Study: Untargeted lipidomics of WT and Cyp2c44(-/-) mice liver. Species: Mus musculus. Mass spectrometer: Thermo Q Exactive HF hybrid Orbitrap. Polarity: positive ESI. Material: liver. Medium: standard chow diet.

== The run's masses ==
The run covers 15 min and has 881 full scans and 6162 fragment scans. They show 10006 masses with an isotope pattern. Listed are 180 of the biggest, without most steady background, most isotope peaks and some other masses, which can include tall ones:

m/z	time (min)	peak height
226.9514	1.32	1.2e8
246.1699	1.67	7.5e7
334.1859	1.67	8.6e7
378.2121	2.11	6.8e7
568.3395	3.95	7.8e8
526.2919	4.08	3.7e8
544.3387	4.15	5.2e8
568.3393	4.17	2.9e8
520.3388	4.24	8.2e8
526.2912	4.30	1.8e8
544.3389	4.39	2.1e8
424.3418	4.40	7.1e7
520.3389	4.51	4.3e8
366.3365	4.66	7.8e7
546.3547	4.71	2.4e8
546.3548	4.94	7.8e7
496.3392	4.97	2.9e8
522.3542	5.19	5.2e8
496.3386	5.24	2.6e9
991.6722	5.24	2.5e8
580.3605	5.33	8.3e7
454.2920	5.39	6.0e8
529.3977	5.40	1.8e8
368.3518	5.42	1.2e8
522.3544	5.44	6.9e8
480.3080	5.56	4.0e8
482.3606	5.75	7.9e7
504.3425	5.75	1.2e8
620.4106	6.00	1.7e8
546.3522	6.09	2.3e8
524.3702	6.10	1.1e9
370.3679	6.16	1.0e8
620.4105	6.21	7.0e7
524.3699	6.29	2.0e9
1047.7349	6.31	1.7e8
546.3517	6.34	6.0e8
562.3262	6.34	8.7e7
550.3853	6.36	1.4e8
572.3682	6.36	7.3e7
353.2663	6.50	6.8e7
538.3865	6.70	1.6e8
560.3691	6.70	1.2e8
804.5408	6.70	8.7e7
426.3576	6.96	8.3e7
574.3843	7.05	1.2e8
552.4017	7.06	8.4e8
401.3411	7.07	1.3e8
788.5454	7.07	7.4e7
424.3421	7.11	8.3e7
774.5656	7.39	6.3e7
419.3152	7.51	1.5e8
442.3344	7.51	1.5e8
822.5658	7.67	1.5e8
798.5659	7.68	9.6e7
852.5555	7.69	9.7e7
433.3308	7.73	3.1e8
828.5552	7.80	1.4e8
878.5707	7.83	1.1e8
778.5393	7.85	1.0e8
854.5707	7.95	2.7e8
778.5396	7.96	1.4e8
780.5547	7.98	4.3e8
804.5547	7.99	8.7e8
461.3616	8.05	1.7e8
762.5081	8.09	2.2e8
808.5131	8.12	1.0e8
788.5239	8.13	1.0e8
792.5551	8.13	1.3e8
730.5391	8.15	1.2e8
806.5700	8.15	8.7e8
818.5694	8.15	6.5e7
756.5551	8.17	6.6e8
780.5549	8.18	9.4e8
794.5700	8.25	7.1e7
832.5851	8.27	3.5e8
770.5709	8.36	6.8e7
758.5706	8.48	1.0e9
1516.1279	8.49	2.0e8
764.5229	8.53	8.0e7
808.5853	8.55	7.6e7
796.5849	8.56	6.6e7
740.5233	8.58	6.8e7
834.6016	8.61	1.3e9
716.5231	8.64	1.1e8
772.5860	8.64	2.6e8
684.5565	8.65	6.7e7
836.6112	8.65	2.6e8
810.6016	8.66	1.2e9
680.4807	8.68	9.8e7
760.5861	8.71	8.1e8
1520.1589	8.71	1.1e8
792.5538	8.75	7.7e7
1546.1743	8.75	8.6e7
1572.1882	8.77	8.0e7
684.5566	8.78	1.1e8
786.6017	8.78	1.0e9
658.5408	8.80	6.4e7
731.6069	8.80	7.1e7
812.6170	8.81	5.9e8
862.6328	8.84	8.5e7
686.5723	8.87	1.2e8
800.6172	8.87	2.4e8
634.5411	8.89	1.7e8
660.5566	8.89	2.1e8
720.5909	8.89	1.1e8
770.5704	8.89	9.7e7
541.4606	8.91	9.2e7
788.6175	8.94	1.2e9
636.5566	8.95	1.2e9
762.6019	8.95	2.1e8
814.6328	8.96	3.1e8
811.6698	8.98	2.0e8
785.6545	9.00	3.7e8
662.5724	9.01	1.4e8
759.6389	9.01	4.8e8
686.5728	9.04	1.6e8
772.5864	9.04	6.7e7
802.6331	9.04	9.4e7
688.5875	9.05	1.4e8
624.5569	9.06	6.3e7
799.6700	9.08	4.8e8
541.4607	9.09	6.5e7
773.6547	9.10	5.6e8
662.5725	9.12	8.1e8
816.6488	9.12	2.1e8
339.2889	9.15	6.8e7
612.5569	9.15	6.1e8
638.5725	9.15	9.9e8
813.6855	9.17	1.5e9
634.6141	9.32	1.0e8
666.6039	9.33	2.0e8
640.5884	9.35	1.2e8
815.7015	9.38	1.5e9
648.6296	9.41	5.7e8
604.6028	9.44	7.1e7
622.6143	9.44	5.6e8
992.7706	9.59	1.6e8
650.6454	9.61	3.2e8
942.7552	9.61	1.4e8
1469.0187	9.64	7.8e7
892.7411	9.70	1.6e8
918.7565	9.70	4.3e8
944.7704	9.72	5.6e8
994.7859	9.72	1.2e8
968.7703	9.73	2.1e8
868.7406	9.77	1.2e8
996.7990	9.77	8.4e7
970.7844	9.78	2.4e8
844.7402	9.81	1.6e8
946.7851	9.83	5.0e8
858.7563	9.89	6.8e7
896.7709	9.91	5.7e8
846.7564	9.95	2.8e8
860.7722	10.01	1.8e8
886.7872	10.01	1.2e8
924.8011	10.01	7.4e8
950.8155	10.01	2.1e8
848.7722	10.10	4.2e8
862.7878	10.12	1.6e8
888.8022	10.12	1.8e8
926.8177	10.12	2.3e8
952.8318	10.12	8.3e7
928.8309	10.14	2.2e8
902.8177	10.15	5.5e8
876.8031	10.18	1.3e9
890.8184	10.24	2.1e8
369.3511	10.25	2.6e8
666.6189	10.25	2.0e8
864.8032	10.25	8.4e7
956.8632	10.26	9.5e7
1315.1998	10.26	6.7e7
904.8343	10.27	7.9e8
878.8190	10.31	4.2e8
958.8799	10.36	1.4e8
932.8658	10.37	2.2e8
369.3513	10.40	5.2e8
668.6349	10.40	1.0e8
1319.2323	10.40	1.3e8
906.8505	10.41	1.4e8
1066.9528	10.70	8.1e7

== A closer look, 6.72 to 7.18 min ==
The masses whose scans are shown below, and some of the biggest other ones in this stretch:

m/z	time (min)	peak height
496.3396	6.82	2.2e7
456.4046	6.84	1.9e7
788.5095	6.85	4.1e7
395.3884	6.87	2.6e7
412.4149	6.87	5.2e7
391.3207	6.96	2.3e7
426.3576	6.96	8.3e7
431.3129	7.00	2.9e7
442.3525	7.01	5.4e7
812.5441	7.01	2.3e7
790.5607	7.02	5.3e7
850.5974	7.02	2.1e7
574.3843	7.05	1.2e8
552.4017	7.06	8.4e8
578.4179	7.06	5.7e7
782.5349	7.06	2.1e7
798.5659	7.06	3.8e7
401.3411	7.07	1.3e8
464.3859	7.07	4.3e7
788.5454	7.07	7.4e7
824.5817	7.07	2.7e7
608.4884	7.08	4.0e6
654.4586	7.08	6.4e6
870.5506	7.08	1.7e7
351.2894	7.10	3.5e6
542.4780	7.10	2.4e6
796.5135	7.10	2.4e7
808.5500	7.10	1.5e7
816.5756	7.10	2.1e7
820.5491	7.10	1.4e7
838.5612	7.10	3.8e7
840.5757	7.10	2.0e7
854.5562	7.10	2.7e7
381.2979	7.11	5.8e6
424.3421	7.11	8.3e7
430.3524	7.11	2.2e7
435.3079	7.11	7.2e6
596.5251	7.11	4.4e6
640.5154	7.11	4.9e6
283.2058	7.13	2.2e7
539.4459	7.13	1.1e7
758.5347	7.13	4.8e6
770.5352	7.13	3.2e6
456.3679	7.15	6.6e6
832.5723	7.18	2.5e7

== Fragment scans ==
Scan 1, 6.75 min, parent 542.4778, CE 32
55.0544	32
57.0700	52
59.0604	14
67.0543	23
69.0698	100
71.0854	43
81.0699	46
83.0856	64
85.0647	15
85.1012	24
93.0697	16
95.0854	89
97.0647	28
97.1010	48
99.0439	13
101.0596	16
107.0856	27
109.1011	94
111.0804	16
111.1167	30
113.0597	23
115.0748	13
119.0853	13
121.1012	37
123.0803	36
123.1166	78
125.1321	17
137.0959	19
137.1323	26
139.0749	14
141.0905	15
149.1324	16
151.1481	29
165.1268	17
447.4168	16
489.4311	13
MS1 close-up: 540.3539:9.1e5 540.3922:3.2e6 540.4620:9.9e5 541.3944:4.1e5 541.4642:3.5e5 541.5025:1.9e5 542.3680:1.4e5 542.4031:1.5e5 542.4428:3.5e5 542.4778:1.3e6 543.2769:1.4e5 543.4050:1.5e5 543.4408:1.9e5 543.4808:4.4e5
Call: C32H64NO5+ fits the precursor's mass; [M+NH4]+ of C32H60O5. Structure not assigned.
Peak assignments: 55.0544 C4H7+; 57.0700 C4H9+; 67.0543 C5H7+; 69.0698 C5H9+; 71.0854 C5H11+; 81.0699 C6H9+; 83.0856 C6H11+; 85.0647 C5H9O+; 85.1012 C6H13+; 93.0697 C7H9+; 95.0854 C7H11+; 97.0647 C6H9O+; 97.1010 C7H13+; 99.0439 C5H7O2+; 101.0596 C5H9O2+; 107.0856 C8H11+; 109.1011 C8H13+; 111.0804 C7H11O+; 111.1167 C8H15+; 113.0597 C6H9O2+; 115.0748 C6H11O2+; 119.0853 C9H11+; 125.1321 C9H17+; 137.0959 C9H13O+; 137.1323 C10H17+; 139.0749 C8H11O2+; 141.0905 C8H13O2+; 149.1324 C11H17+; 151.1481 C11H19+; 165.1268 C11H17O+; 447.4168 C30H55O2+; 489.4311 C32H57O3+

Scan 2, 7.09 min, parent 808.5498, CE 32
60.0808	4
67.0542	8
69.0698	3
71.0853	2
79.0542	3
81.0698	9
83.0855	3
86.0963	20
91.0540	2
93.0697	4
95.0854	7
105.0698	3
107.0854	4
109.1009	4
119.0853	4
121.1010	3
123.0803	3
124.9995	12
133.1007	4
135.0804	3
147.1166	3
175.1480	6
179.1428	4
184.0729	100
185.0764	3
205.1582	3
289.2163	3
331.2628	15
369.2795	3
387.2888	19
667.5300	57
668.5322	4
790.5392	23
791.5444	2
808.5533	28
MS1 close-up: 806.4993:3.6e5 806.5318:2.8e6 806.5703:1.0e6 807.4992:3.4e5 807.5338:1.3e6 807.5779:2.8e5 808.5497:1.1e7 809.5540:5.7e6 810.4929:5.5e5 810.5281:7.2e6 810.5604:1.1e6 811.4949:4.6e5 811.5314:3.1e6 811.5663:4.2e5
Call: Best ion formula, uncertain: C45H79NO9P+. Likely class: Glycerophospholipids.
Peak assignments: 67.0542 C5H7+; 81.0698 C6H9+; 86.0963 C5H12N+; 95.0854 C7H11+; 124.9995 C2H6O4P+; 133.1007 C10H13+; 175.1480 C13H19+; 184.0729 C5H15NO4P+; 331.2628 C22H35O2+; 387.2888 C25H39O3+; 667.5300 C43H71O5+; 790.5392 C45H77NO8P+; 808.5533 precursor

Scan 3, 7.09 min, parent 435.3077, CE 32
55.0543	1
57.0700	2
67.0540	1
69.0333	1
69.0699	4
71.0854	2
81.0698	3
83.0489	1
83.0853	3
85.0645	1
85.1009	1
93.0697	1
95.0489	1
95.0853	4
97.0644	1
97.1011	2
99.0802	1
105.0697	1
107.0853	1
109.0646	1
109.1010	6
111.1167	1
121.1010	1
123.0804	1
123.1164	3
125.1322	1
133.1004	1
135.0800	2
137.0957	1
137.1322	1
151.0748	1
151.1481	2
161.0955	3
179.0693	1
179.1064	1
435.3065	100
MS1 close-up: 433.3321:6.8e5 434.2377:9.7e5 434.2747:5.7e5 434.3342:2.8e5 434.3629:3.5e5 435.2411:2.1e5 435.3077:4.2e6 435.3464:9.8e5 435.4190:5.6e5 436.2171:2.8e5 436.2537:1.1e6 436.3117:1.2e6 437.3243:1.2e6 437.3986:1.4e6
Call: Likely formula C24H44O5 ([M+Na]+, ion C24H44NaO5+). This ion alone may not settle the call.
Peak assignments: 55.0543 C4H7+; 57.0700 C4H9+; 67.0540 C5H7+; 69.0333 C4H5O+; 69.0699 C5H9+; 71.0854 C5H11+; 81.0698 C6H9+; 83.0489 C5H7O+; 83.0853 C6H11+; 85.0645 C5H9O+; 85.1009 C6H13+; 93.0697 C7H9+; 95.0489 C6H7O+; 95.0853 C7H11+; 97.0644 C6H9O+; 97.1011 C7H13+; 99.0802 C6H11O+; 105.0697 C8H9+; 107.0853 C8H11+; 109.0646 C7H9O+; 109.1010 C8H13+; 111.1167 C8H15+; 125.1322 C9H17+; 133.1004 C10H13+; 135.0800 C9H11O+; 137.0957 C9H13O+; 137.1322 C10H17+; 151.0748 C9H11O2+; 151.1481 C11H19+; 161.0955 C11H13O+; 179.0693 C10H11O3+; 179.1064 C11H15O2+; 435.3065 precursor

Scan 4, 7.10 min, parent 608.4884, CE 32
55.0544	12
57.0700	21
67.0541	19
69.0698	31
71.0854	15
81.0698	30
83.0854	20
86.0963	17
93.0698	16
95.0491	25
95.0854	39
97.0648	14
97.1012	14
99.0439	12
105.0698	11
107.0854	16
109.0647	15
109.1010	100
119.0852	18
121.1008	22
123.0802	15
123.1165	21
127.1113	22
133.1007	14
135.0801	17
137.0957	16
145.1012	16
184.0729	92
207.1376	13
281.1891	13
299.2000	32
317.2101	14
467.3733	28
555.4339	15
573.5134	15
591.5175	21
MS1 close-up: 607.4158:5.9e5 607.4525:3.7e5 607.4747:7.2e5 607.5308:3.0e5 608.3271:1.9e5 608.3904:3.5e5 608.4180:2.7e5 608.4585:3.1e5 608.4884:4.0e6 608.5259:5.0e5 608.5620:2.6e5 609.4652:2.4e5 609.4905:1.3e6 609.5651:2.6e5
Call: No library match. No formula scored well. By mass alone: 145.1012 C11H13+, 133.1007 C10H13+, 119.0852 C9H11+, 109.1010 C8H13+, 107.0854 C8H11+, 105.0698 C8H9+, 97.1012 C7H13+, 95.0854 C7H11+, 93.0698 C7H9+, 86.0963 C5H12N+, 83.0854 C6H11+, 81.0698 C6H9+, 71.0854 C5H11+, 69.0698 C5H9+, 67.0541 C5H7+, 57.0700 C4H9+, 55.0544 C4H7+.

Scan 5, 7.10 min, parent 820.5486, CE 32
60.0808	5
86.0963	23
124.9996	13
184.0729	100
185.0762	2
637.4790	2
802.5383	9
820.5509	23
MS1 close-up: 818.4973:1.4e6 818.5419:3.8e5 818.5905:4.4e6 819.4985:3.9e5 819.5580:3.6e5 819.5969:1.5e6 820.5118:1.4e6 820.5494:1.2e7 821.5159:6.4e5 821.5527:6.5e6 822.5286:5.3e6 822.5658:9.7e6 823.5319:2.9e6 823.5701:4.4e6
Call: Probably PC 38:7;O, C46H78NO9P, as [M+H]+.
Peak assignments: 60.0808 C3H10N+; 86.0963 C5H12N+; 124.9996 C2H6O4P+; 184.0729 C5H15NO4P+; 802.5383 C46H77NO8P+; 820.5509 precursor

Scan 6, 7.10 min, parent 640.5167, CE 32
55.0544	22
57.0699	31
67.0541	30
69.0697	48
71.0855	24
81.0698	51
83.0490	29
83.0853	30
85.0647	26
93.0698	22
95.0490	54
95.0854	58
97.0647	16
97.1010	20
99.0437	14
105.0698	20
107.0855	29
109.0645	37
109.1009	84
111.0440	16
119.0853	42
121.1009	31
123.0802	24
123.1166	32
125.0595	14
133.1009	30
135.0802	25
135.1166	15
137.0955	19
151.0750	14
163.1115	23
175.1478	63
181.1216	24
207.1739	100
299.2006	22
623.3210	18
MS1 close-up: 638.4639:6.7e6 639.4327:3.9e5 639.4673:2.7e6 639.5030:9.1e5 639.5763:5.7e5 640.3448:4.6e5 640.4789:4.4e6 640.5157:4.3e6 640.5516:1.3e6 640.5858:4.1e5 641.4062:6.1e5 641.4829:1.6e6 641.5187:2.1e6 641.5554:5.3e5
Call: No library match. Candidate ion formulas, none certain: C37H70NO7+, score 0.44. By mass alone: 135.1166 C10H15+, 133.1009 C10H13+, 119.0853 C9H11+, 109.1009 C8H13+, 107.0855 C8H11+, 105.0698 C8H9+, 97.1010 C7H13+, 95.0854 C7H11+, 93.0698 C7H9+, 83.0853 C6H11+, 81.0698 C6H9+, 71.0855 C5H11+, 69.0697 C5H9+, 67.0541 C5H7+, 57.0699 C4H9+, 55.0544 C4H7+. The spectrum may be mixed.

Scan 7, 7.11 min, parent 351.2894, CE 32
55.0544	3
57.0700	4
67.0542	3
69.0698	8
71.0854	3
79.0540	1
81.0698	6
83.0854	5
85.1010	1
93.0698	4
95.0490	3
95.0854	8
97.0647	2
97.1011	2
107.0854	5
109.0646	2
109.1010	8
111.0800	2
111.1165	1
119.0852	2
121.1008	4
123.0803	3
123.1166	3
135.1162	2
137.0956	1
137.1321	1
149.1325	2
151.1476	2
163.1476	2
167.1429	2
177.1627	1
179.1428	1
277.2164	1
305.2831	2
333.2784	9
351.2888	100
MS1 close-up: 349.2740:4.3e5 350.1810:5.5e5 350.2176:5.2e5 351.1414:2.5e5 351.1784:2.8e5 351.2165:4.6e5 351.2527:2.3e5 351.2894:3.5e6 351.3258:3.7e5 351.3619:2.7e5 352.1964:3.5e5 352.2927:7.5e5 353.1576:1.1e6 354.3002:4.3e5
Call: [M+H]+ of C22H38O3; a weak lead is 3,4-Dimethyl-5-pentyl-2-furanundecanoic acid, CCCCCc1oc(CCCCCCCCCCC(=O)O)c(C)c1C or something close to it.
Peak assignments: 55.0544 C4H7+; 57.0700 C4H9+; 67.0542 C5H7+; 69.0698 C5H9+; 71.0854 C5H11+; 79.0540 C6H7+; 81.0698 C6H9+; 83.0854 C6H11+; 85.1010 C6H13+; 93.0698 C7H9+; 95.0490 C6H7O+; 95.0854 C7H11+; 97.0647 C6H9O+; 97.1011 C7H13+; 107.0854 C8H11+; 109.0646 C7H9O+; 109.1010 C8H13+; 111.0800 C7H11O+; 111.1165 C8H15+; 119.0852 C9H11+; 135.1162 C10H15+; 137.0956 C9H13O+; 137.1321 C10H17+; 149.1325 C11H17+; 151.1476 C11H19+; 163.1476 C12H19+; 167.1429 C11H19O+; 177.1627 C13H21+; 179.1428 C12H19O+; 277.2164 C18H29O2+; 305.2831 C21H37O+; 333.2784 C22H37O2+; 351.2888 precursor

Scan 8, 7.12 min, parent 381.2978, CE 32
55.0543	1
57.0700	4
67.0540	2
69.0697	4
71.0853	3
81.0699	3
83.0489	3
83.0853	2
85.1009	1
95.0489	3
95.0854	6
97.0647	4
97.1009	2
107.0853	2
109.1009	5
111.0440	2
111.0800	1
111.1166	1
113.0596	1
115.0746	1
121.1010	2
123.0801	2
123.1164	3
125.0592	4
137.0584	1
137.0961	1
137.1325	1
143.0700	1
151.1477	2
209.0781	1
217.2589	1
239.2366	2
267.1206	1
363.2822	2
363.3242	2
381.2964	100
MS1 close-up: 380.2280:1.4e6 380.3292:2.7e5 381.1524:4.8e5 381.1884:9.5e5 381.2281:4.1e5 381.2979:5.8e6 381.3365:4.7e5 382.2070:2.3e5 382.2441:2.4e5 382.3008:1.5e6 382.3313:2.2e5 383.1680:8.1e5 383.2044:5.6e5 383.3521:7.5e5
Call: Best ion formula, uncertain: C21H42NaO4+. The call may need more than this one scan.
Peak assignments: 55.0543 C4H7+; 57.0700 C4H9+; 67.0540 C5H7+; 69.0697 C5H9+; 71.0853 C5H11+; 81.0699 C6H9+; 83.0489 C5H7O+; 83.0853 C6H11+; 85.1009 C6H13+; 95.0489 C6H7O+; 95.0854 C7H11+; 97.0647 C6H9O+; 97.1009 C7H13+; 107.0853 C8H11+; 109.1009 C8H13+; 111.0440 C6H7O2+; 111.0800 C7H11O+; 111.1166 C8H15+; 113.0596 C6H9O2+; 115.0746 C6H11O2+; 125.0592 C7H9O2+; 137.0961 C9H13O+; 137.1325 C10H17+; 143.0700 C7H11O3+; 151.1477 C11H19+; 239.2366 C16H31O+; 381.2964 precursor

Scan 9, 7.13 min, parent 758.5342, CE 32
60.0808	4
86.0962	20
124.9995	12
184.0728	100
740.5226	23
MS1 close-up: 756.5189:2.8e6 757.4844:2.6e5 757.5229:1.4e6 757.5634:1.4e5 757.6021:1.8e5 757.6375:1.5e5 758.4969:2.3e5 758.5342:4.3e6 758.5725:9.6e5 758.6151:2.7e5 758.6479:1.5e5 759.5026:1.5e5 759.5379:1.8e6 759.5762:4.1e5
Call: Best ion formula, uncertain: C41H77NO9P+.
Peak assignments: 60.0808 C3H10N+; 86.0962 C5H12N+; 124.9995 C2H6O4P+; 184.0728 C5H15NO4P+; 740.5226 C41H75NO8P+

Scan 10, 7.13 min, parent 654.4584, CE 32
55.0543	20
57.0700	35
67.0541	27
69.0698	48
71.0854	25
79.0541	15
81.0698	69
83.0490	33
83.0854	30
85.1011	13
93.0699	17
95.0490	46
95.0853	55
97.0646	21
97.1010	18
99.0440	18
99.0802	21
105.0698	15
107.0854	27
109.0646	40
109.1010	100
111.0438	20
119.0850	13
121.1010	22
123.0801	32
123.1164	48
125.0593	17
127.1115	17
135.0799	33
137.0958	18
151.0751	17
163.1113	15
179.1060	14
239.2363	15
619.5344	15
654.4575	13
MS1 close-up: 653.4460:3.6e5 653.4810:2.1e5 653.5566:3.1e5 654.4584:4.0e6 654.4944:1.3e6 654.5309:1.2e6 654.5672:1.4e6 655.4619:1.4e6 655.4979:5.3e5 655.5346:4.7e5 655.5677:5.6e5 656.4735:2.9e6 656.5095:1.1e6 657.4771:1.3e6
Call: Best ion formula, uncertain: C36H64NO9+.
Peak assignments: 55.0543 C4H7+; 57.0700 C4H9+; 67.0541 C5H7+; 69.0698 C5H9+; 71.0854 C5H11+; 79.0541 C6H7+; 81.0698 C6H9+; 83.0490 C5H7O+; 83.0854 C6H11+; 85.1011 C6H13+; 93.0699 C7H9+; 95.0490 C6H7O+; 95.0853 C7H11+; 97.0646 C6H9O+; 97.1010 C7H13+; 99.0440 C5H7O2+; 99.0802 C6H11O+; 105.0698 C8H9+; 107.0854 C8H11+; 109.0646 C7H9O+; 109.1010 C8H13+; 111.0438 C6H7O2+; 119.0850 C9H11+; 125.0593 C7H9O2+; 127.1115 C8H15O+; 135.0799 C9H11O+; 137.0958 C9H13O+; 151.0751 C9H11O2+; 163.1113 C11H15O+; 179.1060 C11H15O2+; 239.2363 C16H31O+; 654.4575 precursor

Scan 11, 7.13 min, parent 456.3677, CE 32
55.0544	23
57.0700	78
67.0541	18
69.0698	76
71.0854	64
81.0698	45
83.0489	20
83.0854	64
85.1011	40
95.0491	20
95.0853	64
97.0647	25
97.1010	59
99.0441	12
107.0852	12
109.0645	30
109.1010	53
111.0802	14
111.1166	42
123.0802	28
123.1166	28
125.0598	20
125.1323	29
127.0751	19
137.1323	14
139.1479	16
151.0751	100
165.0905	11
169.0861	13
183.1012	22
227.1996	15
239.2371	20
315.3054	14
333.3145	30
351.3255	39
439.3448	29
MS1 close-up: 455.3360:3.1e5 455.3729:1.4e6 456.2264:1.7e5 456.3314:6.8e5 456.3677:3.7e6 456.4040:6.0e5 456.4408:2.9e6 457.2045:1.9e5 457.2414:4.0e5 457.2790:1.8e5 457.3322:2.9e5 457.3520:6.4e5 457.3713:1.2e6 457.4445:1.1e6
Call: Best ion formula, uncertain: C26H50NO5+. The spectrum may be mixed.
Peak assignments: 55.0544 C4H7+; 57.0700 C4H9+; 67.0541 C5H7+; 69.0698 C5H9+; 71.0854 C5H11+; 81.0698 C6H9+; 83.0489 C5H7O+; 83.0854 C6H11+; 85.1011 C6H13+; 95.0491 C6H7O+; 95.0853 C7H11+; 97.0647 C6H9O+; 97.1010 C7H13+; 99.0441 C5H7O2+; 107.0852 C8H11+; 109.0645 C7H9O+; 109.1010 C8H13+; 111.0802 C7H11O+; 111.1166 C8H15+; 125.0598 C7H9O2+; 125.1323 C9H17+; 127.0751 C7H11O2+; 137.1323 C10H17+; 139.1479 C10H19+; 151.0751 C9H11O2+; 165.0905 C10H13O2+; 169.0861 C9H13O3+; 183.1012 C10H15O3+; 227.1996 C14H27O2+; 239.2371 C16H31O+; 315.3054 C23H39+; 333.3145 C23H41O+; 351.3255 C23H43O2+

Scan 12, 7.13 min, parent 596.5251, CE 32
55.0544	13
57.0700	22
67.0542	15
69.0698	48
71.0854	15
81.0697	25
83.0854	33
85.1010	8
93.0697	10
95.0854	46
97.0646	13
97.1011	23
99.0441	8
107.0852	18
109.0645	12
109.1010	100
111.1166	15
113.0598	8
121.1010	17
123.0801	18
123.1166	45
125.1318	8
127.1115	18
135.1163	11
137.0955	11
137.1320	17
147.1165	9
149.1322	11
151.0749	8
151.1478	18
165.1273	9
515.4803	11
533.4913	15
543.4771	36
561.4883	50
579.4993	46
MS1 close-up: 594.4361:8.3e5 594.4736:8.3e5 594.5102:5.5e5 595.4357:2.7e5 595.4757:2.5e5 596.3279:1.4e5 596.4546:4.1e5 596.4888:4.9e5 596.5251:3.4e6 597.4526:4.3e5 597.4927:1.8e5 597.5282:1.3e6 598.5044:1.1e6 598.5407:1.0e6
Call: Best ion formula, uncertain: C36H70NO5+. The call may need more than this one scan.
Peak assignments: 55.0544 C4H7+; 57.0700 C4H9+; 67.0542 C5H7+; 69.0698 C5H9+; 71.0854 C5H11+; 81.0697 C6H9+; 83.0854 C6H11+; 85.1010 C6H13+; 93.0697 C7H9+; 95.0854 C7H11+; 97.0646 C6H9O+; 97.1011 C7H13+; 99.0441 C5H7O2+; 107.0852 C8H11+; 109.0645 C7H9O+; 109.1010 C8H13+; 111.1166 C8H15+; 113.0598 C6H9O2+; 125.1318 C9H17+; 127.1115 C8H15O+; 135.1163 C10H15+; 137.0955 C9H13O+; 137.1320 C10H17+; 147.1165 C11H15+; 149.1322 C11H17+; 151.0749 C9H11O2+; 151.1478 C11H19+; 165.1273 C11H17O+; 515.4803 C35H63O2+; 533.4913 C35H65O3+; 543.4771 C36H63O3+; 561.4883 C36H65O4+; 579.4993 C36H67O5+

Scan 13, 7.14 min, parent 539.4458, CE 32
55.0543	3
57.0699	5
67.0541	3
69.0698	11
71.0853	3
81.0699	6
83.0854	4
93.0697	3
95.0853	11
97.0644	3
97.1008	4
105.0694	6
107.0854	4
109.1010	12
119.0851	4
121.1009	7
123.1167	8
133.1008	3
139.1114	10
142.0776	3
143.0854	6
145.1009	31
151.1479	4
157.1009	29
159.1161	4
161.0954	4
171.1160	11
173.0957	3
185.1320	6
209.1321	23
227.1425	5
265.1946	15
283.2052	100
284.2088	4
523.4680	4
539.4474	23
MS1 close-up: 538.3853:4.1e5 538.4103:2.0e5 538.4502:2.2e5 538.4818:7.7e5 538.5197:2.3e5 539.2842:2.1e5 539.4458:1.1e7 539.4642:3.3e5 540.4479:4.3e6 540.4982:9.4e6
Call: Best ion formula, uncertain: C36H59O3+.
Peak assignments: 57.0699 C4H9+; 69.0698 C5H9+; 81.0699 C6H9+; 83.0854 C6H11+; 95.0853 C7H11+; 97.1008 C7H13+; 105.0694 C8H9+; 107.0854 C8H11+; 109.1010 C8H13+; 119.0851 C9H11+; 139.1114 C9H15O+; 143.0854 C11H11+; 145.1009 C11H13+; 157.1009 C12H13+; 161.0954 C11H13O+; 171.1160 C13H15+; 185.1320 C14H17+; 209.1321 C16H17+; 227.1425 C16H19O+; 265.1946 C20H25+; 283.2052 C20H27O+; 539.4474 precursor

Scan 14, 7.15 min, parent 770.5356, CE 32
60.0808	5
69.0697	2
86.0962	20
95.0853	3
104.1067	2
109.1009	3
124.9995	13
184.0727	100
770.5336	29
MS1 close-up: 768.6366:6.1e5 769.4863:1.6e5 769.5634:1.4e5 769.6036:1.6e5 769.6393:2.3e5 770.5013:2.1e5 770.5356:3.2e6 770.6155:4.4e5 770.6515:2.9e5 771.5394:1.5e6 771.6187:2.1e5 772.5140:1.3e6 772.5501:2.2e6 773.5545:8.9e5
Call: Tentatively the lipid PC 34:4;O (C42H76NO9P, [M+H]+).
Peak assignments: 60.0808 C3H10N+; 86.0962 C5H12N+; 124.9995 C2H6O4P+; 184.0727 C5H15NO4P+; 770.5336 precursor

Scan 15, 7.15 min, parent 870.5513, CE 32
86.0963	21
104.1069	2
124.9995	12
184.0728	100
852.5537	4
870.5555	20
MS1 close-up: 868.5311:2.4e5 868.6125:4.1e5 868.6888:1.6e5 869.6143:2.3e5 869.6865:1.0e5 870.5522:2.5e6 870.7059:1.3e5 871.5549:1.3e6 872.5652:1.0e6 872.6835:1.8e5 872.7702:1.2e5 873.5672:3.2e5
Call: Best ion formula, uncertain: C46H81NO12P+. Likely class: Glycerophospholipids.
Peak assignments: 86.0963 C5H12N+; 124.9995 C2H6O4P+; 184.0728 C5H15NO4P+; 870.5555 precursor
Candidates, with the chance of each: CCCCCC(O)C=CC1C(=O)CC(O)C1CCCCCCC(=O)OC(COC(=O)CCCCCCCCc1oc(CCC)c(C)c1C)COP(=O)(O)OCC[N+](C)(C)C as [M+H]+ (15%); CCCCCC(O)C=CC1C(=O)CC(O)C1CCCCCCC(=O)OCC(COP(=O)(O)OCC[N+](C)(C)C)OC(=O)CCCCCCCCc1oc(CCC)c(C)c1C as [M+H]+ (8%); CCC=CCC(C=CC1C2CC(OO2)C1CC=CCCCC(=O)OC(COC(=O)CCCCCCCC=CCCCCCCCC)COP(=O)([O-])OCC[N+](C)(C)C)OO as [M+H]+ (3%); other (74%)

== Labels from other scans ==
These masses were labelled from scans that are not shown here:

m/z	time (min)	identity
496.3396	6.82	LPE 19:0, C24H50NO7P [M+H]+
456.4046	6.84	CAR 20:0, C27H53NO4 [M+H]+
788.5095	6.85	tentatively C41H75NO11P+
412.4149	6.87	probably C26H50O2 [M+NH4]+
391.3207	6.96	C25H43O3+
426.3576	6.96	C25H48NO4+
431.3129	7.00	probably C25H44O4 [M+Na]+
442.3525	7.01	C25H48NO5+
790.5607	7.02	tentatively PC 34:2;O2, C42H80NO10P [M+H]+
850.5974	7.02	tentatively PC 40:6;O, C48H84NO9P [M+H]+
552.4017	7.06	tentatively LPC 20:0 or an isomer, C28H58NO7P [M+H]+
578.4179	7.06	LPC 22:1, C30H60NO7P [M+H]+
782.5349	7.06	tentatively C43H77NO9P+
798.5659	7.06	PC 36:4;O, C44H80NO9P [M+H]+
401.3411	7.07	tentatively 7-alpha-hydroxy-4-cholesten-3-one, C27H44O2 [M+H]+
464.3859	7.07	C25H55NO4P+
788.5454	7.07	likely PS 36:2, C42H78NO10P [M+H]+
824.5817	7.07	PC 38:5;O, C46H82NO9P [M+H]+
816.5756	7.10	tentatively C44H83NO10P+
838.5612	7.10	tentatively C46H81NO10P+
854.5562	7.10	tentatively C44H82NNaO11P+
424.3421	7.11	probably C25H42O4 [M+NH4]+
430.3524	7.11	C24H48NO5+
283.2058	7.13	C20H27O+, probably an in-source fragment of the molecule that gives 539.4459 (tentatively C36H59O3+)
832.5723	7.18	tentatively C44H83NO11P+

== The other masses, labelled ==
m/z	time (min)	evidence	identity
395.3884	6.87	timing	probably [M+H]+ of the molecule that gives 412.4149 (C26H50O2)
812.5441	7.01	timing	probably [M+Na]+ of the molecule that gives 790.5607 (tentatively PC 34:2;O2)
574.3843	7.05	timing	probably [M+Na]+ of the molecule that gives 552.4017 (tentatively LPC 20:0 or an isomer)
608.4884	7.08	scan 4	no label
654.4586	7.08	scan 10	tentatively C36H64NO9+
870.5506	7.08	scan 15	tentatively C46H81NO12P+
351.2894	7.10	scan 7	tentatively 3,4-Dimethyl-5-pentyl-2-furanundecanoic acid or an isomer, C22H38O3 [M+H]+
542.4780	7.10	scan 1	probably C32H60O5 [M+NH4]+
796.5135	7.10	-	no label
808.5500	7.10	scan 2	tentatively C45H79NO9P+
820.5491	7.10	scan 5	likely PC 38:7;O, C46H78NO9P [M+H]+
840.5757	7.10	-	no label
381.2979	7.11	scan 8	tentatively C21H42NaO4+
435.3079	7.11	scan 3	probably C24H44O5 [M+Na]+
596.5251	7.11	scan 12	tentatively C36H70NO5+
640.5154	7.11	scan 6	no label
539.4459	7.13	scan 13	tentatively C36H59O3+
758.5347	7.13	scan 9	tentatively C41H77NO9P+
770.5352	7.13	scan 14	tentatively PC 34:4;O, C42H76NO9P [M+H]+
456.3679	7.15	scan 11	tentatively C26H50NO5+ (the spectrum may be mixed)

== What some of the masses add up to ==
- At 6.87 min, 2 masses probably come from one molecule, C26H50O2: 412.4149 [M+NH4]+ and 395.3884 [M+H]+.
- At 7.02 min, 2 masses probably come from one molecule, tentatively PC 34:2;O2 (C42H80NO10P): 790.5607 [M+H]+ and 812.5441 [M+Na]+.
- At 7.06 min, 2 masses probably come from one molecule, tentatively LPC 20:0 or an isomer (C28H58NO7P): 552.4017 [M+H]+ and 574.3843 [M+Na]+.